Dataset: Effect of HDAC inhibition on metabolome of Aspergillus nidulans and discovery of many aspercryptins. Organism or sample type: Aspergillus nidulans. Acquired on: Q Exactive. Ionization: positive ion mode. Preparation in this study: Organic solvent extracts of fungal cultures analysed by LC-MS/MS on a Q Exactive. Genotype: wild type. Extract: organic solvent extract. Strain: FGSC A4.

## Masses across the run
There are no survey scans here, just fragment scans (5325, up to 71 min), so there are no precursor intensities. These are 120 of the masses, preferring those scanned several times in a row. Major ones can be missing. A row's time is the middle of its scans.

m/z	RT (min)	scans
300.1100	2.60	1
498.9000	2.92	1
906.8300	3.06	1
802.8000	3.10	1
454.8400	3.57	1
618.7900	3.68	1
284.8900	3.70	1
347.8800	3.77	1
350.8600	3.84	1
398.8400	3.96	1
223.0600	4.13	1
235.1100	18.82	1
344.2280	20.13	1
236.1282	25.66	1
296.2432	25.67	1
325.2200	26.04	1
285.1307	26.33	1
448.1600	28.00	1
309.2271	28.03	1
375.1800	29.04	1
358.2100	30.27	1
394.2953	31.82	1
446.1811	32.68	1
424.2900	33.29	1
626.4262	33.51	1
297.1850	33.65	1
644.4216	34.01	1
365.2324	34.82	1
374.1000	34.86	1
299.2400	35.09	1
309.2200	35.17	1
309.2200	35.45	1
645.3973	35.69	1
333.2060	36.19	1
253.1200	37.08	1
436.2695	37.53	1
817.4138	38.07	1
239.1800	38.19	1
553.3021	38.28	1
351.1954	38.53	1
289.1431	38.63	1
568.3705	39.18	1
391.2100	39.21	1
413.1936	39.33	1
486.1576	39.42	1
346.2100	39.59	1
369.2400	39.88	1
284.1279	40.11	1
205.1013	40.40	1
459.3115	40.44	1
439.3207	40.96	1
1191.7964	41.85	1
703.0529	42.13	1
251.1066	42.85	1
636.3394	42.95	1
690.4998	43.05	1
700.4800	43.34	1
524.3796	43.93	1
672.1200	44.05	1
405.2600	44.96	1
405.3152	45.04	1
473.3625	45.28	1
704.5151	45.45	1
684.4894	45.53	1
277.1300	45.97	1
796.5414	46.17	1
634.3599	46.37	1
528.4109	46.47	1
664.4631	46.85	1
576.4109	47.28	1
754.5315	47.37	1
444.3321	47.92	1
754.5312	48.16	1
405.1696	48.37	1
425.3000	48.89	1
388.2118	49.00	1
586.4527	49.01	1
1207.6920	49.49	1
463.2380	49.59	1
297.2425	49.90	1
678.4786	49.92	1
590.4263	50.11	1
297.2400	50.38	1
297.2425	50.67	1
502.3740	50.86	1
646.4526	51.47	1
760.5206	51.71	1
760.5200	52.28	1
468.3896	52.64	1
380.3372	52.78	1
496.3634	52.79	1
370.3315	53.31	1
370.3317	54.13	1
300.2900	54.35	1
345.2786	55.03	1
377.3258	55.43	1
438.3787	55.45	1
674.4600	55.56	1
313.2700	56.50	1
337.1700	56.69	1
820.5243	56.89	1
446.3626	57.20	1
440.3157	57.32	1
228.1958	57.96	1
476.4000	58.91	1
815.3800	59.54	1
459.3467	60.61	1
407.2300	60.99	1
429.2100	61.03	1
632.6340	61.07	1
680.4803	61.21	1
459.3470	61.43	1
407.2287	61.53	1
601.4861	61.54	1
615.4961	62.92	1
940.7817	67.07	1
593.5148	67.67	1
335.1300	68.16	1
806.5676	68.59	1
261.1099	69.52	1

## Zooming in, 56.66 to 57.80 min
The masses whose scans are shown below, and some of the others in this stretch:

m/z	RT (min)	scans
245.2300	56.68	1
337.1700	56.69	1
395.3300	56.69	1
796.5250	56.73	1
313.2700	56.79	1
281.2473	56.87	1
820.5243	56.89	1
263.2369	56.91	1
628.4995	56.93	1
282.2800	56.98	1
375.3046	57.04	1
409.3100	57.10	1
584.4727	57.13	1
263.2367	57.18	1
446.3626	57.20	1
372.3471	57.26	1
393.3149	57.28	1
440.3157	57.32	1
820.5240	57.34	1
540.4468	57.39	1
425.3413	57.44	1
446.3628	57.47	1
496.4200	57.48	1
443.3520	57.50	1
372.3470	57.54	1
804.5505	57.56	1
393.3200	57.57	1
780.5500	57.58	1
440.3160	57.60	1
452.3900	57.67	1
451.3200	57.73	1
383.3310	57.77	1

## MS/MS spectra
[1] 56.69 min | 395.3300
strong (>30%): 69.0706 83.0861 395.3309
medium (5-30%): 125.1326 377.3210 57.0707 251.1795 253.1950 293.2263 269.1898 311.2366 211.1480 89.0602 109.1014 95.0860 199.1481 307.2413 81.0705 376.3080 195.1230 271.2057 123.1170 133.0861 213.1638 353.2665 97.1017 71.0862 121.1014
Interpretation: Composition C28H43O+; not identified further. Likely class: Steroids and steroid derivatives.
Chance of each structure:
CC(C)C(C)C=CC(C)C1CC=C2C3=C(CCC21C)C1(C)CCC(O)CC1=CC3 as [M+H]+ 0.14
Cerevisterol, CC(C)C(C)C=CC(C)C1CCC2C3=CC(O)C4(O)CC(O)CCC4(C)C3CCC21C as [M+H-2H2O]+ 0.05
Ergosta-4,6,8,22E-tetraen-11beta-OL, CC(C)C(C)C=CC(C)C1CCC2C3=C(C(O)CC21C)C1(C)CCCC=C1C=C3 as [M+H]+ 0.04
5,6-Epoxyergosterol, CC(C)C(C)C=CC(C)C1CCC2C3=CC4OC45CC(O)CCC5(C)C3CCC21C as [M+H-H2O]+ 0.03
none of these 0.74
Peak formulas, by exact mass:
395.3309 precursor
377.3210 C28H41+ (loss of H2O)
293.2263 C22H29+ (loss of C6H14O)
271.2057 C19H27O+ (loss of C9H16)
269.1898 C19H25O+ (loss of C9H18)
253.1950 C19H25+ (loss of C9H18O)
251.1795 C19H23+ (loss of C9H20O)
213.1638 C16H21+ (loss of C12H22O)
211.1480 C16H19+ (loss of C12H24O)
199.1481 C15H19+ (loss of C13H24O)
125.1326 C9H17+
123.1170 C9H15+
121.1014 C9H13+
109.1014 C8H13+
97.1017 C7H13+
95.0860 C7H11+
83.0861 C6H11+
81.0705 C6H9+
71.0862 C5H11+
69.0706 C5H9+
57.0707 C4H9+

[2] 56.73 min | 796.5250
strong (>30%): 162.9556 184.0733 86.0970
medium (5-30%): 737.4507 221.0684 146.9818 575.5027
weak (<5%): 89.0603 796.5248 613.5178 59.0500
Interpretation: Tentative composition C42H80KNO8P+.
Peak formulas, by exact mass:
796.5248 precursor
221.0684 C11H11NO4+•
162.9556 C2H5KO4P+
86.0970 C5H12N+

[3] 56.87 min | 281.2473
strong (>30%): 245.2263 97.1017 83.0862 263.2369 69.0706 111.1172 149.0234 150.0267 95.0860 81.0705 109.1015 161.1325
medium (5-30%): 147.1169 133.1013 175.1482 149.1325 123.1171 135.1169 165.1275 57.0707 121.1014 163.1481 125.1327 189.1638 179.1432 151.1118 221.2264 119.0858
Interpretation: C18H33O2+; most likely C18H32O2 as [M+H]+. No structure assigned. Likely class: Fatty Acyls.
Peak formulas, by exact mass:
263.2369 C18H31O+ (loss of H2O)
245.2263 C18H29+ (loss of 2 H2O)
221.2264 C16H29+ (loss of C2H4O2)
179.1432 C12H19O+ (loss of C6H14O)
165.1275 C11H17O+ (loss of C7H16O)
163.1481 C12H19+ (loss of C6H14O2)
151.1118 C10H15O+ (loss of C8H18O)
149.1325 C11H17+ (loss of C7H16O2)
147.1169 C11H15+
135.1169 C10H15+ (loss of C8H18O2)
133.1013 C10H13+
125.1327 C9H17+ (loss of C9H16O2)
123.1171 C9H15+ (loss of C9H18O2)
121.1014 C9H13+ (loss of C9H20O2)
119.0858 C9H11+
111.1172 C8H15+ (loss of C10H18O2)
109.1015 C8H13+ (loss of C10H20O2)
97.1017 C7H13+ (loss of C11H20O2)
95.0860 C7H11+ (loss of C11H22O2)
83.0862 C6H11+ (loss of C12H22O2)
81.0705 C6H9+
69.0706 C5H9+
57.0707 C4H9+

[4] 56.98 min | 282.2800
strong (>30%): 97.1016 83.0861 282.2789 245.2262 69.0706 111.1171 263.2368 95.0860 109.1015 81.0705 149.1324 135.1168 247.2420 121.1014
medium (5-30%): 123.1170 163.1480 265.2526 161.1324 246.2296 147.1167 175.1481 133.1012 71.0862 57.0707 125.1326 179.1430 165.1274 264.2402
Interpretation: C18H36NO+; most likely C18H35NO as [M+H]+. No structure assigned.
Peak formulas, by exact mass:
282.2789 precursor
265.2526 C18H33O+ (loss of NH3)
247.2420 C18H31+ (loss of H2O + NH3)
149.1324 C11H17+
147.1167 C11H15+
135.1168 C10H15+
133.1012 C10H13+
125.1326 C9H17+ (loss of C9H19NO)
123.1170 C9H15+ (loss of C9H21NO)
121.1014 C9H13+
111.1171 C8H15+ (loss of C10H21NO)
109.1015 C8H13+ (loss of C10H23NO)
97.1016 C7H13+ (loss of C11H23NO)
95.0860 C7H11+ (loss of C11H25NO)
83.0861 C6H11+ (loss of C12H25NO)
81.0705 C6H9+
71.0862 C5H11+
69.0706 C5H9+
57.0707 C4H9+

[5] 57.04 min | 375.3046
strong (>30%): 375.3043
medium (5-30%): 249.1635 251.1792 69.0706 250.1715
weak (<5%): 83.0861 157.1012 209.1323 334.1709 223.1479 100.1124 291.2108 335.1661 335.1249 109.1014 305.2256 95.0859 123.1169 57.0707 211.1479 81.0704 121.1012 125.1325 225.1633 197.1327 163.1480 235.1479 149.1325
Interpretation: Composition C28H39+; not identified further.
Peak formulas, by exact mass:
375.3043 precursor
291.2108 C22H27+ (loss of C6H12)
251.1792 C19H23+ (loss of C9H16)
250.1715 C19H22+•
249.1635 C19H21+ (loss of C9H18)
235.1479 C18H19+ (loss of C10H20)
223.1479 C17H19+ (loss of C11H20)
211.1479 C16H19+ (loss of C12H20)
209.1323 C16H17+ (loss of C12H22)
197.1327 C15H17+ (loss of C13H22)
163.1480 C12H19+
157.1012 C12H13+
149.1325 C11H17+
125.1325 C9H17+
123.1169 C9H15+
121.1012 C9H13+
109.1014 C8H13+
95.0859 C7H11+
83.0861 C6H11+
81.0704 C6H9+
69.0706 C5H9+
57.0707 C4H9+

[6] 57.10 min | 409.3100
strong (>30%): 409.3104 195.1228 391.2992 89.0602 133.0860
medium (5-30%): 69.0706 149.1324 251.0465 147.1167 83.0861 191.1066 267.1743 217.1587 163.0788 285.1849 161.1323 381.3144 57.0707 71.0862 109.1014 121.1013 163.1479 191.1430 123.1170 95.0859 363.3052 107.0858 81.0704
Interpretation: Composition C28H41O2+; not identified further. A better scan would help confirm this.
Peak formulas, by exact mass:
409.3104 precursor
391.2992 C28H39O+ (loss of H2O)
363.3052 C27H39+ (loss of CH2O2)
285.1849 C19H25O2+ (loss of C9H16)
267.1743 C19H23O+ (loss of C9H18O)
217.1587 C15H21O+ (loss of C13H20O)
191.1430 C13H19O+
191.1066 C12H15O2+
163.1479 C12H19+
161.1323 C12H17+
149.1324 C11H17+
147.1167 C11H15+
123.1170 C9H15+
121.1013 C9H13+
109.1014 C8H13+
107.0858 C8H11+
95.0859 C7H11+
83.0861 C6H11+
81.0704 C6H9+
71.0862 C5H11+
69.0706 C5H9+
57.0707 C4H9+

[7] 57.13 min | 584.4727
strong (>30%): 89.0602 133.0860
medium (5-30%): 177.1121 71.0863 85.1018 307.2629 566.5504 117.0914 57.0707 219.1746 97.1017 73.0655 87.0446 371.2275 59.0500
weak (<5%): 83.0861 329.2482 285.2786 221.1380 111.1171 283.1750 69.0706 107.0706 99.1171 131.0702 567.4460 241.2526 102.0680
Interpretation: [M+NH4]+ of C30H62O9; a weak lead is CCCCCCCCCCCCCCOCCOCCOCCOCCOCCOCCOCCOCCO or something close to it. Likely class: Organooxygen compounds.
Peak formulas, by exact mass:
371.2275 C16H35O9+
307.2629 C20H35O2+
285.2786 C18H37O2+
219.1746 C15H23O+
177.1121 C8H17O4+
133.0860 C6H13O3+
117.0914 C6H13O2+
97.1017 C7H13+
89.0602 C4H9O2+
87.0446 C4H7O2+
85.1018 C6H13+
83.0861 C6H11+
73.0655 C4H9O+
71.0863 C5H11+
59.0500 C3H7O+
57.0707 C4H9+

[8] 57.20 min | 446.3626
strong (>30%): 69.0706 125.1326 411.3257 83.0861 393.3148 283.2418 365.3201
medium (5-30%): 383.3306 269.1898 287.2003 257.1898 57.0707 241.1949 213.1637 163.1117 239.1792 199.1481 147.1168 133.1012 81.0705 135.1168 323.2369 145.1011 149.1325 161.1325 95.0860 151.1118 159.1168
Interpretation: C28H48NO3+; most likely C28H44O3 as [M+NH4]+. No structure assigned.
Peak formulas, by exact mass:
411.3257 C28H43O2+ (loss of H2O + NH3)
393.3148 C28H41O+ (loss of 2 H2O + NH3)
383.3306 C27H43O+ (loss of CH5NO2)
365.3201 C27H41+
287.2003 C19H27O2+ (loss of C9H21NO)
283.2418 C21H31+ (loss of C7H17NO3)
257.1898 C18H25O+ (loss of C10H23NO2)
241.1949 C18H25+
239.1792 C18H23+
213.1637 C16H21+
199.1481 C15H19+
163.1117 C11H15O+
161.1325 C12H17+
159.1168 C12H15+
151.1118 C10H15O+
149.1325 C11H17+
147.1168 C11H15+
145.1011 C11H13+
135.1168 C10H15+
133.1012 C10H13+
125.1326 C9H17+
95.0860 C7H11+
83.0861 C6H11+
81.0705 C6H9+
69.0706 C5H9+
57.0707 C4H9+

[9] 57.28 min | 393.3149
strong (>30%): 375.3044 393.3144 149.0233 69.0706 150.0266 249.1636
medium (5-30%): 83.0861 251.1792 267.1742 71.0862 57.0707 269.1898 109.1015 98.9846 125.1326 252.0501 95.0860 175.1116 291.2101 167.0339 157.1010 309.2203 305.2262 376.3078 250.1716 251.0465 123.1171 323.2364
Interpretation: Composition C28H41O+; not identified further.
Peak formulas, by exact mass:
393.3144 precursor
375.3044 C28H39+ (loss of H2O)
305.2262 C23H29+ (loss of C5H12O)
269.1898 C19H25O+ (loss of C9H16)
267.1742 C19H23O+ (loss of C9H18)
251.1792 C19H23+ (loss of C9H18O)
249.1636 C19H21+ (loss of C9H20O)
175.1116 C12H15O+
157.1010 C12H13+
125.1326 C9H17+
123.1171 C9H15+
109.1015 C8H13+
95.0860 C7H11+
83.0861 C6H11+
71.0862 C5H11+
69.0706 C5H9+
57.0707 C4H9+

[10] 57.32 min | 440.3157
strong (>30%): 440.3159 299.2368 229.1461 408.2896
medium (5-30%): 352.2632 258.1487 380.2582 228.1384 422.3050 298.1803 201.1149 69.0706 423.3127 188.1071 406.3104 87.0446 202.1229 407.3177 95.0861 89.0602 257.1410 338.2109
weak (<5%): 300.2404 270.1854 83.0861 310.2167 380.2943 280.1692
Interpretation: Composition C28H42NO3+; not identified further.
Peak formulas, by exact mass:
440.3159 precursor
422.3050 C28H40NO2+ (loss of H2O)
408.2896 C27H38NO2+ (loss of CH4O)
380.2582 C25H34NO2+ (loss of C3H8O)
352.2632 C24H34NO+ (loss of C4H8O2)
310.2167 C21H28NO+ (loss of C7H14O2)
299.2368 C21H31O+ (loss of C7H11NO2)
298.1803 C19H24NO2+ (loss of C9H18O)
270.1854 C18H24NO+ (loss of C10H18O2)
258.1487 C16H20NO2+ (loss of C12H22O)
229.1461 C15H19NO+•
228.1384 C15H18NO+
202.1229 C13H16NO+
201.1149 C13H15NO+•
188.1071 C12H14NO+
95.0861 C7H11+
87.0446 C4H7O2+
83.0861 C6H11+
69.0706 C5H9+

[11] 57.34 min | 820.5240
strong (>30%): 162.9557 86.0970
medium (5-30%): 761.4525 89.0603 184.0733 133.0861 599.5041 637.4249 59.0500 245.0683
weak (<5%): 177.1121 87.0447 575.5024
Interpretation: Mass differences fit C3H9N to 761.4525. By mass alone: 133.0861 C6H13O3+, 89.0603 C4H9O2+, 86.0970 C5H12N+.

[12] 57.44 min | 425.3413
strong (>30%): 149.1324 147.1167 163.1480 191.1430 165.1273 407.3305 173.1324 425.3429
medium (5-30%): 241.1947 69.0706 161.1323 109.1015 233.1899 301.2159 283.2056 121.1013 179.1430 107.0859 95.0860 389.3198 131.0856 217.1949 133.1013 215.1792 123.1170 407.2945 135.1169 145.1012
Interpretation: Tentative composition C29H45O2+.
Peak formulas, by exact mass:
425.3429 precursor
407.3305 C29H43O+ (loss of H2O)
301.2159 C20H29O2+ (loss of C9H16)
283.2056 C20H27O+ (loss of C9H18O)
233.1899 C16H25O+ (loss of C13H20O)
217.1949 C16H25+
215.1792 C16H23+
191.1430 C13H19O+
179.1430 C12H19O+
173.1324 C13H17+
165.1273 C11H17O+
163.1480 C12H19+
161.1323 C12H17+
149.1324 C11H17+
147.1167 C11H15+
145.1012 C11H13+
135.1169 C10H15+
133.1013 C10H13+
131.0856 C10H11+
123.1170 C9H15+
121.1013 C9H13+
109.1015 C8H13+
107.0859 C8H11+
95.0860 C7H11+
69.0706 C5H9+

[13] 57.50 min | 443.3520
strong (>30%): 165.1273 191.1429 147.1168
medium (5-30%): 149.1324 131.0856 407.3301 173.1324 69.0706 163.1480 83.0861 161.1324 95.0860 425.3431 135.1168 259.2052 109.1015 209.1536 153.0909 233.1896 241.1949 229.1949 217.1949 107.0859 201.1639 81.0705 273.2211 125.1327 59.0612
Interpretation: Composition C29H47O3+; not identified further.
Peak formulas, by exact mass:
425.3431 C29H45O2+ (loss of H2O)
273.2211 C19H29O+ (loss of C10H18O2)
241.1949 C18H25+
229.1949 C17H25+
217.1949 C16H25+
209.1536 C13H21O2+
201.1639 C15H21+
191.1429 C13H19O+
173.1324 C13H17+
165.1273 C11H17O+
163.1480 C12H19+
161.1324 C12H17+
153.0909 C9H13O2+
149.1324 C11H17+
147.1168 C11H15+
135.1168 C10H15+
131.0856 C10H11+
125.1327 C9H17+
109.1015 C8H13+
107.0859 C8H11+
95.0860 C7H11+
83.0861 C6H11+
81.0705 C6H9+
69.0706 C5H9+

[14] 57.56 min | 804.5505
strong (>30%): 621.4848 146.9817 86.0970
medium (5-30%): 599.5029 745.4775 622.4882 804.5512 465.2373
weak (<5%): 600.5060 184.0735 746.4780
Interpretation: C44H80NNaO8P+; most likely C44H80NO8P as [M+Na]+. No structure assigned. Likely class: Glycerophospholipids.
Peak formulas, by exact mass:
804.5512 precursor
745.4775 C41H71NaO8P+ (loss of C3H9N)
146.9817 C2H5NaO4P+
86.0970 C5H12N+

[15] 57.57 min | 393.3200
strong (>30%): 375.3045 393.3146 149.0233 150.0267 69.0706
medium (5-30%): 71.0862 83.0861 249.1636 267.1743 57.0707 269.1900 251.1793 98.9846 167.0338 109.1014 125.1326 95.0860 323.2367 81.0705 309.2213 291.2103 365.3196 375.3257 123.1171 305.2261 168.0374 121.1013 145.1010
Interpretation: By mass alone: 145.1010 C11H13+, 125.1326 C9H17+, 123.1171 C9H15+, 121.1013 C9H13+, 109.1014 C8H13+, 95.0860 C7H11+, 83.0861 C6H11+, 81.0705 C6H9+, 71.0862 C5H11+, 69.0706 C5H9+.

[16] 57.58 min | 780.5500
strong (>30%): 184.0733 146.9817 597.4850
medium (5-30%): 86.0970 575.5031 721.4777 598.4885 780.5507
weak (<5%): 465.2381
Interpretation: Composition C42H80NNaO8P+; not identified further. Likely class: Glycerophospholipids.
Peak formulas, by exact mass:
780.5507 precursor
721.4777 C39H71NaO8P+ (loss of C3H9N)
146.9817 C2H5NaO4P+
86.0970 C5H12N+

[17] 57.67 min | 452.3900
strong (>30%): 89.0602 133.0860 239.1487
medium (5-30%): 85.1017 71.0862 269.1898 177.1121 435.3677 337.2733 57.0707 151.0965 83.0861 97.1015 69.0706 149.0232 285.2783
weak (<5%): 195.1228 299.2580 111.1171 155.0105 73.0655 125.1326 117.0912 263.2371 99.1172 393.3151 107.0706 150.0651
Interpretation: By mass alone: 133.0860 C6H13O3+, 97.1015 C7H13+, 89.0602 C4H9O2+, 85.1017 C6H13+, 83.0861 C6H11+, 71.0862 C5H11+, 69.0706 C5H9+.

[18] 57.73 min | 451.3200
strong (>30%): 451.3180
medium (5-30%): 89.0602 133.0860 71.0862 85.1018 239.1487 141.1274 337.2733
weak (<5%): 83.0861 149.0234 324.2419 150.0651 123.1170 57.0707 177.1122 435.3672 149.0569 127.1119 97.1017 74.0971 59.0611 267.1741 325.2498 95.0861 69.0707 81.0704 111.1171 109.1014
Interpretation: By mass alone: 141.1274 C9H17O+, 133.0860 C6H13O3+, 127.1119 C8H15O+, 123.1170 C9H15+, 111.1171 C8H15+, 109.1014 C8H13+, 97.1017 C7H13+, 95.0861 C7H11+, 89.0602 C4H9O2+, 85.1018 C6H13+, 83.0861 C6H11+, 81.0704 C6H9+, 74.0971 C4H12N+, 71.0862 C5H11+, 69.0707 C5H9+, 59.0611 C2H7N2+.

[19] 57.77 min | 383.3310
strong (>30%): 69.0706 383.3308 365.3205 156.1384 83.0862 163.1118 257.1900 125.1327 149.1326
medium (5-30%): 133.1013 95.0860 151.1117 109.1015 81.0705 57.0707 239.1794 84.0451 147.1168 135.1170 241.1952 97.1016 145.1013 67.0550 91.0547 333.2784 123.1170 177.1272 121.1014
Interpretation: Composition C27H43O+; not identified further.
Peak formulas, by exact mass:
383.3308 precursor
365.3205 C27H41+ (loss of H2O)
257.1900 C18H25O+ (loss of C9H18)
241.1952 C18H25+ (loss of C9H18O)
239.1794 C18H23+ (loss of C9H20O)
177.1272 C12H17O+
163.1118 C11H15O+
151.1117 C10H15O+
149.1326 C11H17+
147.1168 C11H15+
145.1013 C11H13+
135.1170 C10H15+
133.1013 C10H13+
125.1327 C9H17+
123.1170 C9H15+
121.1014 C9H13+
109.1015 C8H13+
97.1016 C7H13+
95.0860 C7H11+
91.0547 C7H7+
83.0862 C6H11+
81.0705 C6H9+
69.0706 C5H9+
67.0550 C5H7+
57.0707 C4H9+

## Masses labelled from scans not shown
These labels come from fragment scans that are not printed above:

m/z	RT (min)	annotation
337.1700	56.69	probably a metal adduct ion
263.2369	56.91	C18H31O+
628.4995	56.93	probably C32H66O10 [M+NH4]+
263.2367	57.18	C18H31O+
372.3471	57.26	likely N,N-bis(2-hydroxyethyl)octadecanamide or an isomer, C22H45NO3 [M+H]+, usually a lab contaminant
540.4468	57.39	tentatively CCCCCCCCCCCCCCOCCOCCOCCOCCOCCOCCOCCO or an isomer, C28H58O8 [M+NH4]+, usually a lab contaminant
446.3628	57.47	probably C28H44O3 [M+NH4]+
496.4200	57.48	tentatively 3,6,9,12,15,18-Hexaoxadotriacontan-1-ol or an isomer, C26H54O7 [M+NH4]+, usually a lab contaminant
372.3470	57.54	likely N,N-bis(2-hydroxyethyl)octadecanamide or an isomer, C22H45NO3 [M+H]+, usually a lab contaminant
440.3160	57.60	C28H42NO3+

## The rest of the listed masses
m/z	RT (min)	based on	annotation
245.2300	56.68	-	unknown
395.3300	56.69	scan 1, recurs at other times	C28H43O+ (perhaps background, or a peak's tail)
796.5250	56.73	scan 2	tentatively C42H80KNO8P+
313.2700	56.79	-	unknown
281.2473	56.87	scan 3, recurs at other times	probably C18H32O2 [M+H]+ (perhaps background, or a peak's tail)
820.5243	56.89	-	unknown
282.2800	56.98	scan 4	probably C18H35NO [M+H]+
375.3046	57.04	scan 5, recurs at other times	C28H39+ (perhaps background, or a peak's tail)
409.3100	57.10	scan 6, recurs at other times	probably C28H41O2+ (perhaps background, or a peak's tail)
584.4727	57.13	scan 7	tentatively CCCCCCCCCCCCCCOCCOCCOCCOCCOCCOCCOCCOCCO or an isomer, C30H62O9 [M+NH4]+, usually a lab contaminant
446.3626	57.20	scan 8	probably C28H44O3 [M+NH4]+
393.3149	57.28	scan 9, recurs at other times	C28H41O+ (perhaps background, or a peak's tail)
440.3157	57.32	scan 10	C28H42NO3+
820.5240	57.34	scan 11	unknown
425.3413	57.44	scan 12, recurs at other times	tentatively C29H45O2+ (perhaps background, or a peak's tail)
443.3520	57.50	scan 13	C29H47O3+
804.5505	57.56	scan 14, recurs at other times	probably C44H80NO8P [M+Na]+ (perhaps background, or a peak's tail)
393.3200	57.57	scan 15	unknown
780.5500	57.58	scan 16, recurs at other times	C42H80NNaO8P+ (perhaps background, or a peak's tail)
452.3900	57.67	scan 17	unknown
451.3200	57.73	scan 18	unknown
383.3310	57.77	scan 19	C27H43O+